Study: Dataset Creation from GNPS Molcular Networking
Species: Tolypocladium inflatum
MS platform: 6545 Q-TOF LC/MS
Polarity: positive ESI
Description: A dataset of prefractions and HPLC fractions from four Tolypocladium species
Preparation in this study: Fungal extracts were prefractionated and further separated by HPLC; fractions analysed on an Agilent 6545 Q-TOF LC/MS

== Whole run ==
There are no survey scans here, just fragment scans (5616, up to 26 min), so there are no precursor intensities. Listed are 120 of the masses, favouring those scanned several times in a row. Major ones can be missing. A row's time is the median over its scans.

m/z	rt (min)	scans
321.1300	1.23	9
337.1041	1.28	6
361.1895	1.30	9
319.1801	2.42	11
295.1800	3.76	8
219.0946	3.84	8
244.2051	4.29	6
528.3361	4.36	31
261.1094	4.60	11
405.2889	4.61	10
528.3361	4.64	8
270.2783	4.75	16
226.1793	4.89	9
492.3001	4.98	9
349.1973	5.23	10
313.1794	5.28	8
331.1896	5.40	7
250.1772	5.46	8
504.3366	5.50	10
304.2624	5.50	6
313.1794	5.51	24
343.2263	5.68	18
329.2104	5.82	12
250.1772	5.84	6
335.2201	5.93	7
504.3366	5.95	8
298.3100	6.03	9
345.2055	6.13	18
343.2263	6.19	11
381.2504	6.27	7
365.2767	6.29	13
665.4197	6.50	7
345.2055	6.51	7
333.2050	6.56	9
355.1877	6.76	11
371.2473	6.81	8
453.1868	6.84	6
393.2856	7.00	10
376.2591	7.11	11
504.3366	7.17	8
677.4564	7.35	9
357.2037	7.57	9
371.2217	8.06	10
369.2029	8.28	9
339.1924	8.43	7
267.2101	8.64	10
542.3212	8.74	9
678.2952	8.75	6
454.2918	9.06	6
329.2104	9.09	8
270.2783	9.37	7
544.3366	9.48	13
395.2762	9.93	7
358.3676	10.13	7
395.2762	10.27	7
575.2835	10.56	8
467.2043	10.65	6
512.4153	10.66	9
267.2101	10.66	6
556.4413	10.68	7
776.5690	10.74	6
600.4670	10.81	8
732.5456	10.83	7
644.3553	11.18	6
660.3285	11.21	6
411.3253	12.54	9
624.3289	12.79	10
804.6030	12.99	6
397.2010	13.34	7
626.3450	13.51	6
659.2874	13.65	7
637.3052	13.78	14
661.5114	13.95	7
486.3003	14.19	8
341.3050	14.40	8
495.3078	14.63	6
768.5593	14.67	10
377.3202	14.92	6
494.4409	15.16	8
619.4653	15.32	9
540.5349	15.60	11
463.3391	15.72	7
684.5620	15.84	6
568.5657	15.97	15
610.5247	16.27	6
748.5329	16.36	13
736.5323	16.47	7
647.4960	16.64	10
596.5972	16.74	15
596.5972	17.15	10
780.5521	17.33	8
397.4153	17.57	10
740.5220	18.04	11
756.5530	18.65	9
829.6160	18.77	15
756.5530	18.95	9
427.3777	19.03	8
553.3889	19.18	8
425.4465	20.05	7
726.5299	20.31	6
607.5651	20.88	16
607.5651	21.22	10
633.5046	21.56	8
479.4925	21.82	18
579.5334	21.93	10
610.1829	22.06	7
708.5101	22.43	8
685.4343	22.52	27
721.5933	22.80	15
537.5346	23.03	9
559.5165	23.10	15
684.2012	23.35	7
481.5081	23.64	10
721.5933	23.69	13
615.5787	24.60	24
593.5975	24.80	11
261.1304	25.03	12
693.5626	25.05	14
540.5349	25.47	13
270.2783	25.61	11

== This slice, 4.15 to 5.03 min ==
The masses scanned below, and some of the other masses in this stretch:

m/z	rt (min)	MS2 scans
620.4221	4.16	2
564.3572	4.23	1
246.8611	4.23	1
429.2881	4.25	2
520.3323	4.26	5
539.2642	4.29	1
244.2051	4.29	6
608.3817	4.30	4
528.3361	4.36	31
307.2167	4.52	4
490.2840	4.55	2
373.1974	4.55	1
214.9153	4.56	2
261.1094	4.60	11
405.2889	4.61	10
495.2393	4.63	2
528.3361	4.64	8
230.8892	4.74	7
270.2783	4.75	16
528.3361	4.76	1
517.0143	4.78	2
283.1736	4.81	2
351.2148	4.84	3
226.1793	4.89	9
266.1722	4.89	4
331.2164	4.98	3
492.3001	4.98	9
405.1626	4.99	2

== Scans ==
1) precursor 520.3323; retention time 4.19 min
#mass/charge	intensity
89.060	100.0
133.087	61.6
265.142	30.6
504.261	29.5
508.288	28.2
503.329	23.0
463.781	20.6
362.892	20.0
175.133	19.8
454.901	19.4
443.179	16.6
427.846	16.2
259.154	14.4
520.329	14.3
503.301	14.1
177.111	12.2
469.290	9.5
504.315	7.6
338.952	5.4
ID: [M+NH4]+ of C22H46O12, probably undecaethylene glycol, OCCOCCOCCOCCOCCOCCOCCOCCOCCOCCOCCO.

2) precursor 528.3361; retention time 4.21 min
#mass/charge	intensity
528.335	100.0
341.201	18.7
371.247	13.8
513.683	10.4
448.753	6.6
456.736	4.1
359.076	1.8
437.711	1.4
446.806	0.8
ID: Tentative composition C37H42N3+. A better scan would help confirm this.
Annotated peaks: m/z 528.335 C37H42N3+ precursor; m/z 371.247 C26H31N2+; m/z 341.201 C24H25N2+

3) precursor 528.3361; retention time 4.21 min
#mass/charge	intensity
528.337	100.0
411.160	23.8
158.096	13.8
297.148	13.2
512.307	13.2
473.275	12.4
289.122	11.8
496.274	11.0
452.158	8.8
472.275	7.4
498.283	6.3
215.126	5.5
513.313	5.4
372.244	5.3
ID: Tentative composition C37H42N3+. A better scan would help confirm this.

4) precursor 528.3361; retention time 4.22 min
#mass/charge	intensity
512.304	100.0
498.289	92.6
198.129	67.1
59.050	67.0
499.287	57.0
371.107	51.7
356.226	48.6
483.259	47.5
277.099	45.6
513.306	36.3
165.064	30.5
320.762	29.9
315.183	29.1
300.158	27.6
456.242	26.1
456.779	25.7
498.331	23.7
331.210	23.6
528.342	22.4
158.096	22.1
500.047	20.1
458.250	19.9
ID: Tentative composition C37H42N3+. A better scan would help confirm this.

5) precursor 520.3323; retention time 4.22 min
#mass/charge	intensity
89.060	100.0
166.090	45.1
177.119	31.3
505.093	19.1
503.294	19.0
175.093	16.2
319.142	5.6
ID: [M+NH4]+ of C22H46O12, probably undecaethylene glycol, OCCOCCOCCOCCOCCOCCOCCOCCOCCOCCOCCO.

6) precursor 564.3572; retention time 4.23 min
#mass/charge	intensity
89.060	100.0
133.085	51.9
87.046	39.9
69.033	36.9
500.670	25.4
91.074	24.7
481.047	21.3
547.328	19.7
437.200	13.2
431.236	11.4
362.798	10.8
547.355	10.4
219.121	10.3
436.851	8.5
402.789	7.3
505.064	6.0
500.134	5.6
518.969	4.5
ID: [M+NH4]+ of C24H50O13; best candidate, uncertain: dodecaethylene glycol, OCCOCCOCCOCCOCCOCCOCCOCCOCCOCCOCCOCCO.

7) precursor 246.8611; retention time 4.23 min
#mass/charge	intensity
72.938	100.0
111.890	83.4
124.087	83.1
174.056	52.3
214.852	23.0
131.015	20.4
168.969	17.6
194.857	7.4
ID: Likely inorganic or metal-containing ion.

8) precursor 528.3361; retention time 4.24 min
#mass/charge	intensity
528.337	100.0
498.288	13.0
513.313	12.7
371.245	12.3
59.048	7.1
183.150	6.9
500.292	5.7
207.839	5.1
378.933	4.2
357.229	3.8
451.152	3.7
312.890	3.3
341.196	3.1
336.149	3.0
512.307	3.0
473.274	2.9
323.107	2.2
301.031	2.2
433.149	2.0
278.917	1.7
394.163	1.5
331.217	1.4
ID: Tentative composition C37H42N3+. A better scan would help confirm this.

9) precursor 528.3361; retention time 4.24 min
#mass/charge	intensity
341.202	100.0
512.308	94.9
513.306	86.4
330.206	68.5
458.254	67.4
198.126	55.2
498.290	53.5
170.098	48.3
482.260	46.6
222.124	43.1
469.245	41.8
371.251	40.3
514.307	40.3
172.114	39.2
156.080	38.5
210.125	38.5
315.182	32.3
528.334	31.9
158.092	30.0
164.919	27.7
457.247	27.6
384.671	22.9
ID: Tentative composition C37H42N3+. A better scan would help confirm this. Much of the strong signal is not assigned to this ion.

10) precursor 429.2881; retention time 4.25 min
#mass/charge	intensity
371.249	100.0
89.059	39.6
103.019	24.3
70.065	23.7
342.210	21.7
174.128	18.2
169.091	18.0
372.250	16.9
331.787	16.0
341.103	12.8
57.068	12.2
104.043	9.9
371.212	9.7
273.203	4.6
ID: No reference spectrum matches. No formula scored well. Low-mass fragments fit 174.128 C12H16N+, 70.065 C4H8N+. Commonly read as 70.065 (proline immonium), though other structures fit.

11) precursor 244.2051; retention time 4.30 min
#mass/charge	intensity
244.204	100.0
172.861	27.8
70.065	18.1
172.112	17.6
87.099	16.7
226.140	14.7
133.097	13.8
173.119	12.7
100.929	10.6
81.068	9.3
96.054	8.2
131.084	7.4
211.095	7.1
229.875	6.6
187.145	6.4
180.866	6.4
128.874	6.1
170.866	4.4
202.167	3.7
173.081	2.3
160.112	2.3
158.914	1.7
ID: Tentative composition C17H26N+. A better scan would help confirm this.

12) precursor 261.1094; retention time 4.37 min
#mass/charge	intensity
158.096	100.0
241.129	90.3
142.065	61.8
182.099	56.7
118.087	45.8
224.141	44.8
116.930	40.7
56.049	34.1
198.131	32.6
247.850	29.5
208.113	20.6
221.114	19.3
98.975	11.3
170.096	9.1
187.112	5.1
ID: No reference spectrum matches. No formula scored well. Low-mass fragments fit 170.096 C12H12N+, 142.065 C10H8N+.

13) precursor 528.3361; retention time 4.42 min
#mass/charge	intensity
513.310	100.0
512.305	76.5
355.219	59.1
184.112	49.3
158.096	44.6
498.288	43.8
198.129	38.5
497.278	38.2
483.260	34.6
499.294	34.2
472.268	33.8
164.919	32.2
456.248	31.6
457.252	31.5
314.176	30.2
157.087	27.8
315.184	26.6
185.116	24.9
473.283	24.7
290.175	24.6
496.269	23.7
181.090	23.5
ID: Tentative composition C37H42N3+. A better scan would help confirm this.

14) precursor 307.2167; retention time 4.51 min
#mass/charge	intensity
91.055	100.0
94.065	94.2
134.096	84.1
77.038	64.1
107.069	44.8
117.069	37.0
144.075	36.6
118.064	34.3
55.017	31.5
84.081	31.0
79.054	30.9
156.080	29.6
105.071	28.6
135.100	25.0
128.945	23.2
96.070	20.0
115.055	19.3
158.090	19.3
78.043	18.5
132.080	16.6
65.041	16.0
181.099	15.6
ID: Tentative composition C21H27N2+. A better scan would help confirm this.
Annotated peaks: m/z 156.080 C11H10N+; m/z 134.096 C9H12N+; m/z 132.080 C9H10N+; m/z 118.064 C8H8N+; m/z 117.069 C9H9+; m/z 115.055 C9H7+; m/z 105.071 C8H9+; m/z 94.065 C6H8N+; m/z 91.055 C7H7+; m/z 84.081 C5H10N+; m/z 79.054 C6H7+; m/z 77.038 C6H5+

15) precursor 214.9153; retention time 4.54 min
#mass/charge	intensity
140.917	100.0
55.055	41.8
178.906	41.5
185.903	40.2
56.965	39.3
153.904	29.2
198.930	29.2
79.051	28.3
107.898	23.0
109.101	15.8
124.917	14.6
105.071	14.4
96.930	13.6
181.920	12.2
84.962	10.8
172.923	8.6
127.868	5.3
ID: Likely inorganic or metal-containing ion.

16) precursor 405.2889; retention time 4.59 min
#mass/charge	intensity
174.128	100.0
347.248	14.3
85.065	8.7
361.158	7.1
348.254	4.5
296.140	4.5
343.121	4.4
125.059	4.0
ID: Ion C27H37N2O+, likely [M+H]+ of C27H36N2O; structure open. A better scan would help confirm this.
Annotated peaks: m/z 347.248 C24H31N2+ (loss of C3H6O); m/z 174.128 C12H16N+; m/z 85.065 C5H9O+

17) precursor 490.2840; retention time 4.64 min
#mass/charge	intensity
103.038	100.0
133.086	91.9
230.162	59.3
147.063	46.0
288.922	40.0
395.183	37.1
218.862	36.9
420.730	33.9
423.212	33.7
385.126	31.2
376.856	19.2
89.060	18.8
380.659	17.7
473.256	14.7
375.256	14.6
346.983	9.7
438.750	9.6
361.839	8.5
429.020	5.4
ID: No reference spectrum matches. No formula scored well. Mass differences fit NH3 to 473.256. Low-mass fragments fit 133.086 C6H13O3+. Commonly read as 133.086 (polyethylene glycol unit), though other structures fit.

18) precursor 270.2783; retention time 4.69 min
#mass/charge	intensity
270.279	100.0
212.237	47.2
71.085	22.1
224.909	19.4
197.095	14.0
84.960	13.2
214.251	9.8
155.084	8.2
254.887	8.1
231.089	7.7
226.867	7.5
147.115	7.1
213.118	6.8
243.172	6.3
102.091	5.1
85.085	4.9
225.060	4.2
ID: Tentative composition C17H36NO+. A better scan would help confirm this.

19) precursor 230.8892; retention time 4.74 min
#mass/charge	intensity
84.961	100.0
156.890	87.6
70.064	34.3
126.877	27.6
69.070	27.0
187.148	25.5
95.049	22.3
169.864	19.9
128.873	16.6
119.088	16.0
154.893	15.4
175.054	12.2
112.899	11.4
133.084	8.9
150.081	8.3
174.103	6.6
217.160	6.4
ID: Likely inorganic or metal-containing ion. A better scan would help confirm this.

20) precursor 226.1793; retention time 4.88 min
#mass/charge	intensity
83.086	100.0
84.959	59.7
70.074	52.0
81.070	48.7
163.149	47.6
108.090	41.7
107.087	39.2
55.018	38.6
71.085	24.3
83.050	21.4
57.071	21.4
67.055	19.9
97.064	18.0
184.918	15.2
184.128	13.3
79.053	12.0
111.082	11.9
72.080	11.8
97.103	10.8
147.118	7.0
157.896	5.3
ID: Composition C13H24NO2+; not identified further. A better scan would help confirm this.

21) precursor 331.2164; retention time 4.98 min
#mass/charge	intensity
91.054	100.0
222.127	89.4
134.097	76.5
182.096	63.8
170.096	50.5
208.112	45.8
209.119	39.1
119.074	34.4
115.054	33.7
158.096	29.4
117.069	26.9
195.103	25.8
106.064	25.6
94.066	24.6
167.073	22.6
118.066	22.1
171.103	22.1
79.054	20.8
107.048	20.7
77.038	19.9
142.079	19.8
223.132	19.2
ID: Ion C23H27N2+, likely [M+H]+ of C23H26N2; structure open. A better scan would help confirm this.
Annotated peaks: m/z 222.127 C16H16N+; m/z 209.119 C15H15N+•; m/z 208.112 C15H14N+; m/z 195.103 C14H13N+•; m/z 182.096 C13H12N+; m/z 171.103 C12H13N+•; m/z 170.096 C12H12N+; m/z 167.073 C12H9N+•; m/z 158.096 C11H12N+; m/z 134.097 C9H12N+; m/z 119.074 C8H9N+•; m/z 117.069 C9H9+; m/z 115.054 C9H7+; m/z 106.064 C7H8N+; m/z 91.054 C7H7+; m/z 79.054 C6H7+; m/z 77.038 C6H5+

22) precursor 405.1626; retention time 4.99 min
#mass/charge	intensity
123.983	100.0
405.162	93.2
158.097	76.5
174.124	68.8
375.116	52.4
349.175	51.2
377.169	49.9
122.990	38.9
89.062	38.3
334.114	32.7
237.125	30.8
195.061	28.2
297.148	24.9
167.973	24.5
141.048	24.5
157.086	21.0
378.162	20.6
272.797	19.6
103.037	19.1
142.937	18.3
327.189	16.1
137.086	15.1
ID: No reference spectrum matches. No formula scored well. Mass differences fit CO to 377.169. Low-mass fragments fit 157.086 C8H13O3+.

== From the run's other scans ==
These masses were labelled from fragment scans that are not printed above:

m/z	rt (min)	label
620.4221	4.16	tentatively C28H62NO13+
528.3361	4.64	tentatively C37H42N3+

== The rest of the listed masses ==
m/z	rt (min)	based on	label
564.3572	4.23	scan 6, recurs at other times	tentatively dodecaethylene glycol, C24H50O13 [M+NH4]+, usually a lab contaminant (perhaps background, or a peak's tail)
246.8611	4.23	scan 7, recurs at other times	probably an inorganic or metal-containing ion (perhaps background, or a peak's tail)
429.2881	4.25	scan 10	unassigned
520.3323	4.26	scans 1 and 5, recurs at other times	likely undecaethylene glycol, C22H46O12 [M+NH4]+, usually a lab contaminant (perhaps background, or a peak's tail)
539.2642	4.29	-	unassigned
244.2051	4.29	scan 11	tentatively C17H26N+
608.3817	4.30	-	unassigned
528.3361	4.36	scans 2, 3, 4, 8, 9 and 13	tentatively C37H42N3+
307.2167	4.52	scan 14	tentatively C21H27N2+
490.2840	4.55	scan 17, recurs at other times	unassigned (perhaps background, or a peak's tail)
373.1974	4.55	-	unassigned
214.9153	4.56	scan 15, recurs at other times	probably an inorganic or metal-containing ion (perhaps background, or a peak's tail)
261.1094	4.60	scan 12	unassigned
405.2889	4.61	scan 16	probably C27H36N2O [M+H]+
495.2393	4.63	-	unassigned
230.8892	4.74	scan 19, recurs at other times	probably an inorganic or metal-containing ion (perhaps background, or a peak's tail)
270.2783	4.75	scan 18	tentatively C17H36NO+
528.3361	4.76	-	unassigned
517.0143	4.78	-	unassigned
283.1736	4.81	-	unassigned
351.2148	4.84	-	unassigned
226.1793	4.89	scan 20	probably C13H24NO2+
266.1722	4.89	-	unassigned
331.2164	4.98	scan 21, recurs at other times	probably C23H26N2 [M+H]+ (perhaps background, or a peak's tail)
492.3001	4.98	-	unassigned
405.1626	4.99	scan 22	unassigned